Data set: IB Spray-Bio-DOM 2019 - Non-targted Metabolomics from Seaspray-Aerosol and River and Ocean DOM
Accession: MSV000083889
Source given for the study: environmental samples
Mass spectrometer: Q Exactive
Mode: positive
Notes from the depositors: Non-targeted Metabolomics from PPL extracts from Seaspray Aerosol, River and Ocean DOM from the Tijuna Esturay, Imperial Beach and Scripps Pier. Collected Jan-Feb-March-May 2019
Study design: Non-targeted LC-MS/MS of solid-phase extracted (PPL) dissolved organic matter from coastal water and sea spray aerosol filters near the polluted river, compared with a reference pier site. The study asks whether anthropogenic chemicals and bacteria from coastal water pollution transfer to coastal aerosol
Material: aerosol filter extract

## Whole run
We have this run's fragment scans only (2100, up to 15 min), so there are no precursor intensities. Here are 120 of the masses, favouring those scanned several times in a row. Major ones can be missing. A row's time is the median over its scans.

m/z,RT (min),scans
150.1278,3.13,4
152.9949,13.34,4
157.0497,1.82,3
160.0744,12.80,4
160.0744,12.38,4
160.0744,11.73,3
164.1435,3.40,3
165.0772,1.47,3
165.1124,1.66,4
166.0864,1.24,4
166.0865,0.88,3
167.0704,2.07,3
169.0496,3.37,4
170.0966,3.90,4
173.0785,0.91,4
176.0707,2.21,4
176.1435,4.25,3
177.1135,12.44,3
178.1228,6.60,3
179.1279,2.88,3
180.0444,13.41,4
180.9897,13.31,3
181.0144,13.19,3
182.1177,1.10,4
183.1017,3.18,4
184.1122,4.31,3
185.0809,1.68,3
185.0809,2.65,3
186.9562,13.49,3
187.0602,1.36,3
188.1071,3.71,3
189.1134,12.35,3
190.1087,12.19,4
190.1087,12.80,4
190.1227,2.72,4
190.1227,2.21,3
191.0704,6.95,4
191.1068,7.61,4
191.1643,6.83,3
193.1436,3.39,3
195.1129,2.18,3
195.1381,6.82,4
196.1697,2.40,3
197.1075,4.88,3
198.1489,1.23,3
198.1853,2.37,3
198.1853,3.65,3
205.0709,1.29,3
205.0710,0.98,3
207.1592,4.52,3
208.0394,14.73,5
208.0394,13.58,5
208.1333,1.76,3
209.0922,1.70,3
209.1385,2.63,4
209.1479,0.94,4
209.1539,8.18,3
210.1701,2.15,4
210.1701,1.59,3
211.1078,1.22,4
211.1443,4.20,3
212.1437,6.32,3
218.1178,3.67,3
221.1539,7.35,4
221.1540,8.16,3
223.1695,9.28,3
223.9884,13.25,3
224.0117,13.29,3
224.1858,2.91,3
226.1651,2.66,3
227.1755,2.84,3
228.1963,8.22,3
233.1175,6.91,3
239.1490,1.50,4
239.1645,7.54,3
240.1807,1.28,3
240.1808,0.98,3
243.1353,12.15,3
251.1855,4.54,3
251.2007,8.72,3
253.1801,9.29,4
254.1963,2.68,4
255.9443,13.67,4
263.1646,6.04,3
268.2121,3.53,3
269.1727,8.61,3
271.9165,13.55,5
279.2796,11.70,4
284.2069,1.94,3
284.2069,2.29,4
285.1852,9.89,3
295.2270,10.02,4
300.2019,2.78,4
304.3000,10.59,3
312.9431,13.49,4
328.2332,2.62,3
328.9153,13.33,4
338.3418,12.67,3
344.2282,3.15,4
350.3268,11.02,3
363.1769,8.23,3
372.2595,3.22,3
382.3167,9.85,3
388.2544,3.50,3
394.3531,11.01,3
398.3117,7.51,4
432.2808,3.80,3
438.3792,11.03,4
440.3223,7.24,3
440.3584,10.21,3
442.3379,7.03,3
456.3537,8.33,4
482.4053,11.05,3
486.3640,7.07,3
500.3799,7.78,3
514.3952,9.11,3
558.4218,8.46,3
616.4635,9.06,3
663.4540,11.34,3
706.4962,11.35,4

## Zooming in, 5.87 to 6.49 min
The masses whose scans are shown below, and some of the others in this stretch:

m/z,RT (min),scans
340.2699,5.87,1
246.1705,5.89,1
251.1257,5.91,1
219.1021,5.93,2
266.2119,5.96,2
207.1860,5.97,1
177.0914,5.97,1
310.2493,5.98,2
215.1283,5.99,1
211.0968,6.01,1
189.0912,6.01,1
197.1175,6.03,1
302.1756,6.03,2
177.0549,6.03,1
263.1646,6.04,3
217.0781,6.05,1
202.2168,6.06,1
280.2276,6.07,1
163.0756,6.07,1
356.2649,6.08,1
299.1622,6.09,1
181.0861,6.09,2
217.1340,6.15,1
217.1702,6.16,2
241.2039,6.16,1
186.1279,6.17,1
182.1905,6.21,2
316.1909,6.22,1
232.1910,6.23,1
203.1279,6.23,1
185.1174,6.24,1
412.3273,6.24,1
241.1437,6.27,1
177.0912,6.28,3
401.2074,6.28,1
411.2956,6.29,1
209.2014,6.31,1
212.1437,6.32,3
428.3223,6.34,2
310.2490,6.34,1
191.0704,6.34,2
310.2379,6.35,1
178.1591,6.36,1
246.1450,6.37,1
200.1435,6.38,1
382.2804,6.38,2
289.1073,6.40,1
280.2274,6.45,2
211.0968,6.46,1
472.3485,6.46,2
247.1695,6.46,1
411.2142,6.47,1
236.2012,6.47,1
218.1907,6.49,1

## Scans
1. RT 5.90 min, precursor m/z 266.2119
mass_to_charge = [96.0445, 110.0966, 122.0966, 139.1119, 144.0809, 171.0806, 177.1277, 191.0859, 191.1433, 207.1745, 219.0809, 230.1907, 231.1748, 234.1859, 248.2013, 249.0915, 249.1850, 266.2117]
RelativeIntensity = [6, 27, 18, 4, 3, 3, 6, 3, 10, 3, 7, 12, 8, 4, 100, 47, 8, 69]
Ion C16H28NO2+, likely [M+H]+ of C16H27NO2; structure open. Estimated probability 0.74.
Peak formulas, by exact mass: m/z 266.2117 precursor | m/z 249.1850 C16H25O2+ (NH3 lost) | m/z 248.2013 C16H26NO+ (H2O lost) | m/z 231.1748 C16H23O+ (H2O + NH3 lost) | m/z 230.1907 C16H24N+ (2 H2O lost) | m/z 191.1433 C13H19O+ (C3H9NO lost) | m/z 177.1277 C12H17O+ (C4H11NO lost) | m/z 139.1119 C9H15O+ | m/z 122.0966 C8H12N+ | m/z 110.0966 C7H12N+ | m/z 96.0445 C5H6NO+

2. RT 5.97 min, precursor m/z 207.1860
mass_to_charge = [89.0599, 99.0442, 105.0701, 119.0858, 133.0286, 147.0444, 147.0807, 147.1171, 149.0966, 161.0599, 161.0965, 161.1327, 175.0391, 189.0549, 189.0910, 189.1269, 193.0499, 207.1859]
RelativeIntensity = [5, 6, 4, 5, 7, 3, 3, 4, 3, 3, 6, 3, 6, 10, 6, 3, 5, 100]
Small ions: 161.1327 C12H17+, 147.1171 C11H15+, 119.0858 C9H11+, 105.0701 C8H9+.

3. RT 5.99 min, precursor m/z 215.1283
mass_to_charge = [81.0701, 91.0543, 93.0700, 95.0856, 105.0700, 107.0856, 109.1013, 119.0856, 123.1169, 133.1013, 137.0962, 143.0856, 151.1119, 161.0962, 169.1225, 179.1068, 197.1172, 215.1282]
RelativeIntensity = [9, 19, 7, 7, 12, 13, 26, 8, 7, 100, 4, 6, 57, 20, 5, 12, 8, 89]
Tentatively the lipid FA 11:2;O2 (C11H18O4, [M+H]+). Estimated probability 0.61.
Peak formulas, by exact mass: m/z 215.1282 precursor | m/z 197.1172 C11H17O3+ (H2O lost) | m/z 179.1068 C11H15O2+ (2 H2O lost) | m/z 169.1225 C10H17O2+ (CH2O2 lost) | m/z 161.0962 C11H13O+ (3 H2O lost) | m/z 151.1119 C10H15O+ (CH2O2 + H2O lost) | m/z 143.0856 C11H11+ | m/z 137.0962 C9H13O+ (C2H6O3 lost) | m/z 133.1013 C10H13+ | m/z 123.1169 C9H15+ (C2H4O4 lost) | m/z 119.0856 C9H11+ | m/z 109.1013 C8H13+ | m/z 107.0856 C8H11+ | m/z 105.0700 C8H9+ | m/z 95.0856 C7H11+ | m/z 93.0700 C7H9+ | m/z 91.0543 C7H7+ | m/z 81.0701 C6H9+

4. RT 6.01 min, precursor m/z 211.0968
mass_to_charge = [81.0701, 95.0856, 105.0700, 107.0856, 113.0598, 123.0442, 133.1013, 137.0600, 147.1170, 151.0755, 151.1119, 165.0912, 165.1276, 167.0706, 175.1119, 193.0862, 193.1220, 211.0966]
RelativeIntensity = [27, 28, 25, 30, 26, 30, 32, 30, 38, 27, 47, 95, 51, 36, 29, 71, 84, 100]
Composition C11H15O4+; not identified further. Estimated probability 0.99.
Peak formulas, by exact mass: m/z 211.0966 precursor | m/z 193.0862 C11H13O3+ (H2O lost) | m/z 167.0706 C9H11O3+ (C2H4O lost) | m/z 165.0912 C10H13O2+ (CH2O2 lost) | m/z 151.0755 C9H11O2+ (C2H4O2 lost) | m/z 137.0600 C8H9O2+ (C3H6O2 lost) | m/z 133.1013 C10H13+ (CH2O4 lost) | m/z 123.0442 C7H7O2+ (C4H8O2 lost) | m/z 113.0598 C6H9O2+ (C5H6O2 lost) | m/z 107.0856 C8H11+ | m/z 105.0700 C8H9+ | m/z 95.0856 C7H11+ | m/z 81.0701 C6H9+

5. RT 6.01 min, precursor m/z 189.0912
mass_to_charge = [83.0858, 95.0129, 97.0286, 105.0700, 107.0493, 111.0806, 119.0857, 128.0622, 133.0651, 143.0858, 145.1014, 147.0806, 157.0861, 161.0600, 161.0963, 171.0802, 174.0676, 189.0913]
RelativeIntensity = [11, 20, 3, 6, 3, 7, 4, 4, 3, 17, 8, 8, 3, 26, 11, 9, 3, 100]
Composition C12H13O2+; not identified further. Estimated probability 1.00.
Peak formulas, by exact mass: m/z 189.0913 precursor | m/z 174.0676 C11H10O2+• | m/z 171.0802 C12H11O+ (H2O lost) | m/z 161.0963 C11H13O+ (CO lost) | m/z 161.0600 C10H9O2+ (C2H4 lost) | m/z 147.0806 C10H11O+ (C2H2O lost) | m/z 145.1014 C11H13+ (CO2 lost) | m/z 143.0858 C11H11+ (CH2O2 lost) | m/z 133.0651 C9H9O+ (C3H4O lost) | m/z 128.0622 C10H8+• | m/z 119.0857 C9H11+ (C3H2O2 lost) | m/z 107.0493 C7H7O+ (C5H6O lost) | m/z 105.0700 C8H9+ (C4H4O2 lost) | m/z 97.0286 C5H5O2+ (C7H8 lost) | m/z 95.0129 C5H3O2+ (C7H10 lost)

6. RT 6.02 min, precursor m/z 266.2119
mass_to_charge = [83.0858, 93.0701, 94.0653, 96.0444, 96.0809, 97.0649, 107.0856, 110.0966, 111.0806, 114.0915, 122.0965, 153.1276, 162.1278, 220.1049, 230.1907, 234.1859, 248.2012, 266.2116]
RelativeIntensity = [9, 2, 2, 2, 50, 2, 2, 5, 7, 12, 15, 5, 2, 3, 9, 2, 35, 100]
Composition C16H28NO2+; not identified further. Estimated probability 0.98.
Peak formulas, by exact mass: m/z 266.2116 precursor | m/z 248.2012 C16H26NO+ (H2O lost) | m/z 230.1907 C16H24N+ (2 H2O lost) | m/z 162.1278 C11H16N+ | m/z 153.1276 C10H17O+ | m/z 122.0965 C8H12N+ | m/z 114.0915 C6H12NO+ | m/z 111.0806 C7H11O+ | m/z 110.0966 C7H12N+ | m/z 107.0856 C8H11+ | m/z 97.0649 C6H9O+ | m/z 96.0809 C6H10N+ | m/z 96.0444 C5H6NO+ | m/z 83.0858 C6H11+

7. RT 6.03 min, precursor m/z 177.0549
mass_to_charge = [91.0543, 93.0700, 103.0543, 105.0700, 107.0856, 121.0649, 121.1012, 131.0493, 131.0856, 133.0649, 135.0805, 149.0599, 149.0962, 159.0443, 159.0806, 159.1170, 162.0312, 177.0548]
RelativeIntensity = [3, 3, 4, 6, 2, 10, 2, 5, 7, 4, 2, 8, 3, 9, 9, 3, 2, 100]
Composition C10H9O3+; not identified further. Estimated probability 1.00.
Peak formulas, by exact mass: m/z 177.0548 precursor | m/z 162.0312 C9H6O3+• | m/z 159.0443 C10H7O2+ (H2O lost) | m/z 149.0599 C9H9O2+ (CO lost) | m/z 133.0649 C9H9O+ (CO2 lost) | m/z 131.0493 C9H7O+ (CH2O2 lost) | m/z 121.0649 C8H9O+ (C2O2 lost) | m/z 105.0700 C8H9+ (C2O3 lost) | m/z 103.0543 C8H7+ (C2H2O3 lost) | m/z 93.0700 C7H9+ (C3O3 lost) | m/z 91.0543 C7H7+ (C3H2O3 lost)

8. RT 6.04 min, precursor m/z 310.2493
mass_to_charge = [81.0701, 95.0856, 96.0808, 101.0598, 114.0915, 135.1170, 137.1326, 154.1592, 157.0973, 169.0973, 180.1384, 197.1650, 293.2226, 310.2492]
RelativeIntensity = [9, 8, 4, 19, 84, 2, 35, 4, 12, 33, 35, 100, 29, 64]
Composition C17H32N3O2+; not identified further. Estimated probability 0.99.
Peak formulas, by exact mass: m/z 310.2492 precursor | m/z 293.2226 C17H29N2O2+ (NH3 lost) | m/z 197.1650 C11H21N2O+ | m/z 180.1384 C11H18NO+ | m/z 169.0973 C8H13N2O2+ | m/z 157.0973 C7H13N2O2+ | m/z 154.1592 C10H20N+ | m/z 137.1326 C10H17+ | m/z 114.0915 C6H12NO+ | m/z 101.0598 C5H9O2+ | m/z 96.0808 C6H10N+ | m/z 95.0856 C7H11+ | m/z 81.0701 C6H9+

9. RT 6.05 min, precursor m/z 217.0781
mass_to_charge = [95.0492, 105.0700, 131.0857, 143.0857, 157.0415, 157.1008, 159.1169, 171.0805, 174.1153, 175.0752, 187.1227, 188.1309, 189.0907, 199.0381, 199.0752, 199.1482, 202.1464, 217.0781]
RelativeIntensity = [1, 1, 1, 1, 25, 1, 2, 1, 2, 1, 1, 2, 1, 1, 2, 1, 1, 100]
Ion formula probably C13H14OP+. The call may need more than this one scan.

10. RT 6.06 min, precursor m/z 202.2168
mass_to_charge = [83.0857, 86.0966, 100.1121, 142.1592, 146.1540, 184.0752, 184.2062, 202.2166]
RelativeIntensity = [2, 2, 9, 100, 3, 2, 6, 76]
Ion C12H28NO+, likely [M+H]+ of C12H27NO; structure open. Estimated probability 0.85.
Peak formulas, by exact mass: m/z 202.2166 precursor | m/z 184.2062 C12H26N+ (H2O lost) | m/z 142.1592 C9H20N+ (C3H8O lost) | m/z 100.1121 C6H14N+

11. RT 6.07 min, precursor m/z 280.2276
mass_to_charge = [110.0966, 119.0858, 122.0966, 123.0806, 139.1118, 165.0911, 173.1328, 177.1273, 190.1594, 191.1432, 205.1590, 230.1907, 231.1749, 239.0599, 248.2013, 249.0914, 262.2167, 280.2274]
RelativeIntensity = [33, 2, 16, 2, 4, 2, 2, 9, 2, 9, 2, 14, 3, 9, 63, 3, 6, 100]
Composition C17H30NO2+; not identified further. Estimated probability 0.99.
Peak formulas, by exact mass: m/z 280.2274 precursor | m/z 262.2167 C17H28NO+ (H2O lost) | m/z 248.2013 C16H26NO+ (CH4O lost) | m/z 231.1749 C16H23O+ | m/z 230.1907 C16H24N+ | m/z 191.1432 C13H19O+ (C4H11NO lost) | m/z 177.1273 C12H17O+ | m/z 139.1118 C9H15O+ | m/z 122.0966 C8H12N+ | m/z 110.0966 C7H12N+

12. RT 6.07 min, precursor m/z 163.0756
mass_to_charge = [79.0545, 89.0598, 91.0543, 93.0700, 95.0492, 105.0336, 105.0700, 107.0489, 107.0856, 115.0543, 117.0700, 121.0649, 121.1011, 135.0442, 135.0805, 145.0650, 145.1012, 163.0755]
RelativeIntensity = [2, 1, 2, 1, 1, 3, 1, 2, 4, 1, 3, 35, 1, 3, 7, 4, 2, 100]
Composition C10H11O2+; not identified further. Estimated probability 1.00.
Peak formulas, by exact mass: m/z 163.0755 precursor | m/z 145.0650 C10H9O+ (H2O lost) | m/z 135.0805 C9H11O+ (CO lost) | m/z 135.0442 C8H7O2+ (C2H4 lost) | m/z 121.0649 C8H9O+ (C2H2O lost) | m/z 117.0700 C9H9+ (CH2O2 lost) | m/z 107.0856 C8H11+ (C2O2 lost) | m/z 107.0489 C7H7O+ (C3H4O lost) | m/z 105.0700 C8H9+ (C2H2O2 lost) | m/z 105.0336 C7H5O+ (C3H6O lost) | m/z 91.0543 C7H7+ (C3H4O2 lost) | m/z 79.0545 C6H7+ (C4H4O2 lost)

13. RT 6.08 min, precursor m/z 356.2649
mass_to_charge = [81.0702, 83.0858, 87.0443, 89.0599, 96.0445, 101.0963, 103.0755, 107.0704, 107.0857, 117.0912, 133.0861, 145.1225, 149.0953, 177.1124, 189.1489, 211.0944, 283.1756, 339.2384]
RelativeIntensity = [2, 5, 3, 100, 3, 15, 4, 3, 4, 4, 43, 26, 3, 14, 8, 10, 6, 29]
[M+NH4]+ of C16H34O7; best candidate, uncertain: CCCCOCCOCCOCCOCCOCCOCCO. Estimated probability 0.69.
Chance of each structure for C16H34O7 [M+NH4]+: CCCCOCCOCCOCCOCCOCCOCCO 0.69 | CC(C)COCCOCCOCCOCCOCCOCCO 0.03 | not listed 0.28
Peak formulas, by exact mass: m/z 339.2384 C16H35O7+ (NH3 lost) | m/z 283.1756 C12H27O7+ (C4H11N lost) | m/z 189.1489 C10H21O3+ | m/z 177.1124 C8H17O4+ | m/z 145.1225 C8H17O2+ | m/z 133.0861 C6H13O3+ | m/z 103.0755 C5H11O2+ | m/z 101.0963 C6H13O+ | m/z 89.0599 C4H9O2+ | m/z 83.0858 C6H11+

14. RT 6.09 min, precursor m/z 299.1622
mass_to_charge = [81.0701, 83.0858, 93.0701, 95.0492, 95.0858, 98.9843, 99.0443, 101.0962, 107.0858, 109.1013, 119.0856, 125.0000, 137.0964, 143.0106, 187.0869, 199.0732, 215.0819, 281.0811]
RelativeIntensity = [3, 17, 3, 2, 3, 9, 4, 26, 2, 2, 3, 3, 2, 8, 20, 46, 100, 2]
Ion formula probably C12H28O6P+.

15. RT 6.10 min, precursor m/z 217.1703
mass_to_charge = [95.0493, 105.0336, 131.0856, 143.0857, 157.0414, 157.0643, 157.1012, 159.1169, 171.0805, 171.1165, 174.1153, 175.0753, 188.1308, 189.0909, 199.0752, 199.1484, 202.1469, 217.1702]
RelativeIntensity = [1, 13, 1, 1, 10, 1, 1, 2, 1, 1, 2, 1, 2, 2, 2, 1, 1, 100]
Small ions: 171.1165 C13H15+, 159.1169 C12H15+, 157.1012 C12H13+, 143.0857 C11H11+, 131.0856 C10H11+.

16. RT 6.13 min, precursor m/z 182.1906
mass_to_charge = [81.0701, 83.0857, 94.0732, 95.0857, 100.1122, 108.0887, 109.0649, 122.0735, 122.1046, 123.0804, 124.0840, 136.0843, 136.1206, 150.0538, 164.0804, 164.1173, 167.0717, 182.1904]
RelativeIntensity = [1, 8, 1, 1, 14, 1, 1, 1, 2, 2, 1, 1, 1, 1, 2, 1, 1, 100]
Composition C12H24N+; not identified further. A better scan would help confirm this. Estimated probability 0.95.
Peak formulas, by exact mass: m/z 182.1904 precursor | m/z 100.1122 C6H14N+ (C6H10 lost) | m/z 95.0857 C7H11+ (C5H13N lost) | m/z 83.0857 C6H11+ (C6H13N lost) | m/z 81.0701 C6H9+

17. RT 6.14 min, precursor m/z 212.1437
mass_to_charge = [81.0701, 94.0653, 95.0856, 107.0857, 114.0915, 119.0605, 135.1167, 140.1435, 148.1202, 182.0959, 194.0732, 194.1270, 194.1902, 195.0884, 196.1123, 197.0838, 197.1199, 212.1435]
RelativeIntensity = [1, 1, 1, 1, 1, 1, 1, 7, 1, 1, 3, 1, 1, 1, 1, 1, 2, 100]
Ion C15H18N+, likely [M+H]+ of C15H17N; structure open.

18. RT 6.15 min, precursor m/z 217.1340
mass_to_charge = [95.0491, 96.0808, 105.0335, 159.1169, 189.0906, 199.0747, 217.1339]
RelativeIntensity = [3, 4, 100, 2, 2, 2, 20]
Ion C13H17N2O+, likely [M+H]+ of C13H16N2O; structure open. Estimated probability 0.88. Class: Benzene and substituted derivatives.
Chance of each structure for C13H16N2O [M+H]+: N-(3,4,5,6-tetrahydro-2H-azepin-7-yl)benzamide, O=C(NC1=NCCCCC1)c1ccccc1 0.19 | N-(1-methylpiperidin-2-ylidene)benzamide, CN1CCCCC1=NC(=O)c1ccccc1 0.04 | not listed 0.77
Peak formulas, by exact mass: m/z 217.1339 precursor | m/z 105.0335 C7H5O+

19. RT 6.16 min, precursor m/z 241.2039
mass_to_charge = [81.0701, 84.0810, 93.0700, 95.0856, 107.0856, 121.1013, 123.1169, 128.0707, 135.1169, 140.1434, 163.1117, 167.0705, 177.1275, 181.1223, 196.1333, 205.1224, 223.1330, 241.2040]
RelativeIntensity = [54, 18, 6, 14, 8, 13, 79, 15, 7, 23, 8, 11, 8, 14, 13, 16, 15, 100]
Small ions: 140.1434 C9H18N+, 84.0810 C5H10N+. Possible markers: 84.0810 (lysine or pipecolate immonium).

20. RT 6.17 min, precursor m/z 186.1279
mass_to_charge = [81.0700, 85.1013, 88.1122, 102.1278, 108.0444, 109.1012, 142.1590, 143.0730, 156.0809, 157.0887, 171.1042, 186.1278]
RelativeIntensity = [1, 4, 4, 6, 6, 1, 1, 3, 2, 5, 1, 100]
Ion C13H16N+, likely [M+H]+ of C13H15N; structure open.

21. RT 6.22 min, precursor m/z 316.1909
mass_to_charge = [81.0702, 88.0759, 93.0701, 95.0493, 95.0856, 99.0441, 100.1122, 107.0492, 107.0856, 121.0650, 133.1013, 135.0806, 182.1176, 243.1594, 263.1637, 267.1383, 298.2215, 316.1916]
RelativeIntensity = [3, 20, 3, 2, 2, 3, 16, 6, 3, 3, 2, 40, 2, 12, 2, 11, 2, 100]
Composition C19H26NO3+; not identified further. Estimated probability 0.99.
Peak formulas, by exact mass: m/z 316.1916 precursor | m/z 267.1383 C18H19O2+ | m/z 263.1637 C16H23O3+ (C3H3N lost) | m/z 182.1176 C10H16NO2+ | m/z 135.0806 C9H11O+ | m/z 133.1013 C10H13+ | m/z 121.0650 C8H9O+ | m/z 107.0856 C8H11+ | m/z 107.0492 C7H7O+ | m/z 100.1122 C6H14N+ | m/z 99.0441 C5H7O2+ | m/z 95.0856 C7H11+ | m/z 95.0493 C6H7O+ | m/z 93.0701 C7H9+ | m/z 88.0759 C4H10NO+ | m/z 81.0702 C6H9+

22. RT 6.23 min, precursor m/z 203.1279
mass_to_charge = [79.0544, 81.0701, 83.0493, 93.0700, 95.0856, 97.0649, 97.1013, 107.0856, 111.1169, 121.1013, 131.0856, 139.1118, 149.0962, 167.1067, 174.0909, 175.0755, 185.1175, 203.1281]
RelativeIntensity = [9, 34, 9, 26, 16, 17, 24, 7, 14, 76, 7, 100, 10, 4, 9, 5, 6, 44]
Formula C10H18O4, ion [M+H]+. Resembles Sebacic acid (C(CCCCC(=O)O)CCCC(=O)O) but not peak for peak; possibly an isomer.
Peak formulas, by exact mass: m/z 203.1281 precursor | m/z 149.0962 C10H13O+ (3 H2O lost) | m/z 139.1118 C9H15O+ (CH2O2 + H2O lost) | m/z 131.0856 C10H11+ | m/z 111.1169 C8H15+ (C2H4O4 lost) | m/z 107.0856 C8H11+ | m/z 97.1013 C7H13+ | m/z 97.0649 C6H9O+ | m/z 95.0856 C7H11+ | m/z 93.0700 C7H9+ | m/z 83.0493 C5H7O+ | m/z 81.0701 C6H9+ | m/z 79.0544 C6H7+

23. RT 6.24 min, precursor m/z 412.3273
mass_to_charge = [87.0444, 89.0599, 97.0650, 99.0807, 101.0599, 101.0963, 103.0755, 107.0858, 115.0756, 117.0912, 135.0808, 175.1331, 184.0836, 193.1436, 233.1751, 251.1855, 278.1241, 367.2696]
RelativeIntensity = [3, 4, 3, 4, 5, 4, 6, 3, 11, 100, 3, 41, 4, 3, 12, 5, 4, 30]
Ion formula probably C20H46NO7+. Estimated probability 0.59.
Chance of each structure for C20H42O7 [M+NH4]+: CCOCC(C)OCC(C)OCC(C)OCC(C)OCC(C)OCC(C)O 0.32 | CCOC(C)COC(C)COC(C)COC(C)COC(C)COC(C)CO 0.15 | not listed 0.53
Peak formulas, by exact mass: m/z 367.2696 C18H39O7+ (C2H7N lost) | m/z 251.1855 C12H27O5+ | m/z 175.1331 C9H19O3+ | m/z 117.0912 C6H13O2+ | m/z 115.0756 C6H11O2+ | m/z 103.0755 C5H11O2+ | m/z 101.0599 C5H9O2+ | m/z 99.0807 C6H11O+

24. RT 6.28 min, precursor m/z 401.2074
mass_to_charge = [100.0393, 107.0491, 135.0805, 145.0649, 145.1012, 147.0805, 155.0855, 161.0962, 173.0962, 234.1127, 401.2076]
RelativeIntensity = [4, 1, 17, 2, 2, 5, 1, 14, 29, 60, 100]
Ion C22H29N2O5+, likely [M+H]+ of C22H28N2O5; structure open. Estimated probability 0.88.
Chance of each structure for C22H28N2O5 [M+H]+: CC(Cc1ccc(OCC2CNC(=O)O2)cc1)NCC(O)COc1ccccc1 (in silico) 0.20 | not listed 0.80
Peak formulas, by exact mass: m/z 401.2076 precursor | m/z 234.1127 C13H16NO3+ | m/z 173.0962 C12H13O+ | m/z 161.0962 C11H13O+ | m/z 147.0805 C10H11O+ | m/z 135.0805 C9H11O+ | m/z 100.0393 C4H6NO2+

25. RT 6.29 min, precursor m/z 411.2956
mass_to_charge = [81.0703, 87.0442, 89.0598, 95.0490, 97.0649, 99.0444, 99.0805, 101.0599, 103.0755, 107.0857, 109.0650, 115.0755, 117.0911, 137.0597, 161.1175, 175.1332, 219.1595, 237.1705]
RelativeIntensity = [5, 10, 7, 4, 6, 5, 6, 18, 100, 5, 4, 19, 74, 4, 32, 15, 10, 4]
Ion C20H43O8+, likely [M+H]+ of C20H42O8; structure open. Estimated probability 0.95.
Chance of each structure for C20H42O8 [M+H]+: CC(O)COC(C)COC(C)COC(C)COC(C)COC(C)COCCO (in silico) 0.06 | CC(CO)OCC(C)OCC(C)OCC(C)OCC(C)OCC(C)OCCO (in silico) 0.05 | CCOCC(O)COC(C)COC(C)COC(C)COC(C)COC(C)CO 0.03 | not listed 0.86
Peak formulas, by exact mass: m/z 237.1705 C11H25O5+ | m/z 219.1595 C11H23O4+ | m/z 175.1332 C9H19O3+ | m/z 161.1175 C8H17O3+ | m/z 117.0911 C6H13O2+ | m/z 115.0755 C6H11O2+ | m/z 109.0650 C7H9O+ | m/z 107.0857 C8H11+ | m/z 103.0755 C5H11O2+ | m/z 101.0599 C5H9O2+ | m/z 99.0805 C6H11O+ | m/z 99.0444 C5H7O2+ | m/z 97.0649 C6H9O+ | m/z 95.0490 C6H7O+ | m/z 89.0598 C4H9O2+ | m/z 87.0442 C4H7O2+ | m/z 81.0703 C6H9+

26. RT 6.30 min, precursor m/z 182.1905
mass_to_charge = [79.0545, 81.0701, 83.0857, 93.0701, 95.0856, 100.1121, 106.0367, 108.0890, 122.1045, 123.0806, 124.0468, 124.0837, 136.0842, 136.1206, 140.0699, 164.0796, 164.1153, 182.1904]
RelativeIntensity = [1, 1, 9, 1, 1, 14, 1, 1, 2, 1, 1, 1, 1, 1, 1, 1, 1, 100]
Composition C12H24N+; not identified further. A better scan would help confirm this. Estimated probability 0.95.
Peak formulas, by exact mass: m/z 182.1904 precursor | m/z 100.1121 C6H14N+ (C6H10 lost) | m/z 95.0856 C7H11+ (C5H13N lost) | m/z 93.0701 C7H9+ | m/z 83.0857 C6H11+ (C6H13N lost) | m/z 81.0701 C6H9+ | m/z 79.0545 C6H7+

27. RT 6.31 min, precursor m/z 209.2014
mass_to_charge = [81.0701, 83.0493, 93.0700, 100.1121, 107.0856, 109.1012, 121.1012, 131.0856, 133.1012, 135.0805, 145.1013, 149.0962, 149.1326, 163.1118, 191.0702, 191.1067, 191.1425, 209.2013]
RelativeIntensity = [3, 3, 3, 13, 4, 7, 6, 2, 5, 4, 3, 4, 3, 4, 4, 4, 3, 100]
Small ions: 149.1326 C11H17+, 109.1012 C8H13+, 107.0856 C8H11+, 100.1121 C6H14N+, 93.0700 C7H9+, 81.0701 C6H9+. Candidate ion formulas, none certain: C13H25N2+, score 0.14.

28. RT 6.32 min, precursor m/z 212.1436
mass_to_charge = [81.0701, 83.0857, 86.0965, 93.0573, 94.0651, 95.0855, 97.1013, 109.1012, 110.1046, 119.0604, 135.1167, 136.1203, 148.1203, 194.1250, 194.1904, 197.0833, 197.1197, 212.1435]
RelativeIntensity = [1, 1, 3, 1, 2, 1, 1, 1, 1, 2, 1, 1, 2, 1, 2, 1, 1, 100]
Ion C15H18N+, likely [M+H]+ of C15H17N; structure open.

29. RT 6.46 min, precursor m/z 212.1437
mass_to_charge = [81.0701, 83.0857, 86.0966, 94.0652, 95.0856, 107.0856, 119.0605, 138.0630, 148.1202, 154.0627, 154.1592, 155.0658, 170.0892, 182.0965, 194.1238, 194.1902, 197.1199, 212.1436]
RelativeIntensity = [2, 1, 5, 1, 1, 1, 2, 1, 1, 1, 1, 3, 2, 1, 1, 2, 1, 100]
Ion formula probably C15H18N+.

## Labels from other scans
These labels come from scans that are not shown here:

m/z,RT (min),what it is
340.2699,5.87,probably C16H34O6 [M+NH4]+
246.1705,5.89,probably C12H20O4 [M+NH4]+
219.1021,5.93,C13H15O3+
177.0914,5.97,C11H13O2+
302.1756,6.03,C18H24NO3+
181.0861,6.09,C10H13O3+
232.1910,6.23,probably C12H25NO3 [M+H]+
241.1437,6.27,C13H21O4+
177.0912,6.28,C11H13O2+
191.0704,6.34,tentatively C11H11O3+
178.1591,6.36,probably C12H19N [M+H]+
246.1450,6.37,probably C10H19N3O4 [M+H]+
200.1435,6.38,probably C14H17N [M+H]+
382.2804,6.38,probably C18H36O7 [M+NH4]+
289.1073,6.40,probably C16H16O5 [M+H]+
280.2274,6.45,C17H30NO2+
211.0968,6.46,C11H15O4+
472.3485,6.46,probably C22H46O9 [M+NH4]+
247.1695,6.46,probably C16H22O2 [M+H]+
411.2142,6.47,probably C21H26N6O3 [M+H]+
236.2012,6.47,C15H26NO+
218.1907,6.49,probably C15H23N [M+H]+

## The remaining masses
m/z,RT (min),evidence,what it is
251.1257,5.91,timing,probably [M+Na]+ of the molecule that gives 246.1705 (C12H20O4)
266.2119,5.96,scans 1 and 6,probably C16H27NO2 [M+H]+
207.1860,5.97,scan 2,unlabelled
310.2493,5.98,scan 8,C17H32N3O2+
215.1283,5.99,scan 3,"tentatively FA 11:2;O2, C11H18O4 [M+H]+"
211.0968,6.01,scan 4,C11H15O4+
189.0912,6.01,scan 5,C12H13O2+
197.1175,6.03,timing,probably [M+H-H2O]+ of the molecule that gives 215.1283 (tentatively FA 11:2;O2)
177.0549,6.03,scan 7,C10H9O3+
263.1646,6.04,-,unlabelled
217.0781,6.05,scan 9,tentatively C13H14OP+
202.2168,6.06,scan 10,probably C12H27NO [M+H]+
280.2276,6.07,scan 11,C17H30NO2+
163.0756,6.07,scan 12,C10H11O2+
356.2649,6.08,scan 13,"tentatively CCCCOCCOCCOCCOCCOCCOCCO, C16H34O7 [M+NH4]+, usually a lab contaminant"
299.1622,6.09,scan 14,tentatively C12H28O6P+
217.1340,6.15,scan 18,probably C13H16N2O [M+H]+
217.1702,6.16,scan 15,unlabelled
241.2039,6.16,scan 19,unlabelled
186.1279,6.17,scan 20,probably C13H15N [M+H]+
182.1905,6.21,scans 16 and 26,probably C12H24N+
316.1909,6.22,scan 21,C19H26NO3+
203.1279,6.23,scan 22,"tentatively Sebacic acid or an isomer, C10H18O4 [M+H]+"
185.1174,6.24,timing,probably [M+H-H2O]+ of the molecule that gives 203.1279 (tentatively Sebacic acid or an isomer)
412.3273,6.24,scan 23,tentatively C20H46NO7+
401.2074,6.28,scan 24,probably C22H28N2O5 [M+H]+
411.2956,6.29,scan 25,probably C20H42O8 [M+H]+
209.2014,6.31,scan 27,unlabelled
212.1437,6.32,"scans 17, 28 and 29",probably C15H17N [M+H]+
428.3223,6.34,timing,probably [M+NH4]+ of the molecule that gives 411.2956 (C20H42O8)
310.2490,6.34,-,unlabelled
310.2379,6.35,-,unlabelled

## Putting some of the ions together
- At 5.89 min, 2 masses probably come from one molecule, C12H20O4: 246.1705 [M+NH4]+ and 251.1257 [M+Na]+.
- At 5.99 min, 2 masses probably come from one molecule, tentatively FA 11:2;O2 (C11H18O4): 215.1283 [M+H]+ and 197.1175 [M+H-H2O]+.
- At 6.23 min, 2 masses probably come from one molecule, tentatively Sebacic acid or an isomer (C10H18O4): 203.1279 [M+H]+ and 185.1174 [M+H-H2O]+.
- At 6.29 min, 2 masses probably come from one molecule, C20H42O8: 411.2956 [M+H]+ and 428.3223 [M+NH4]+.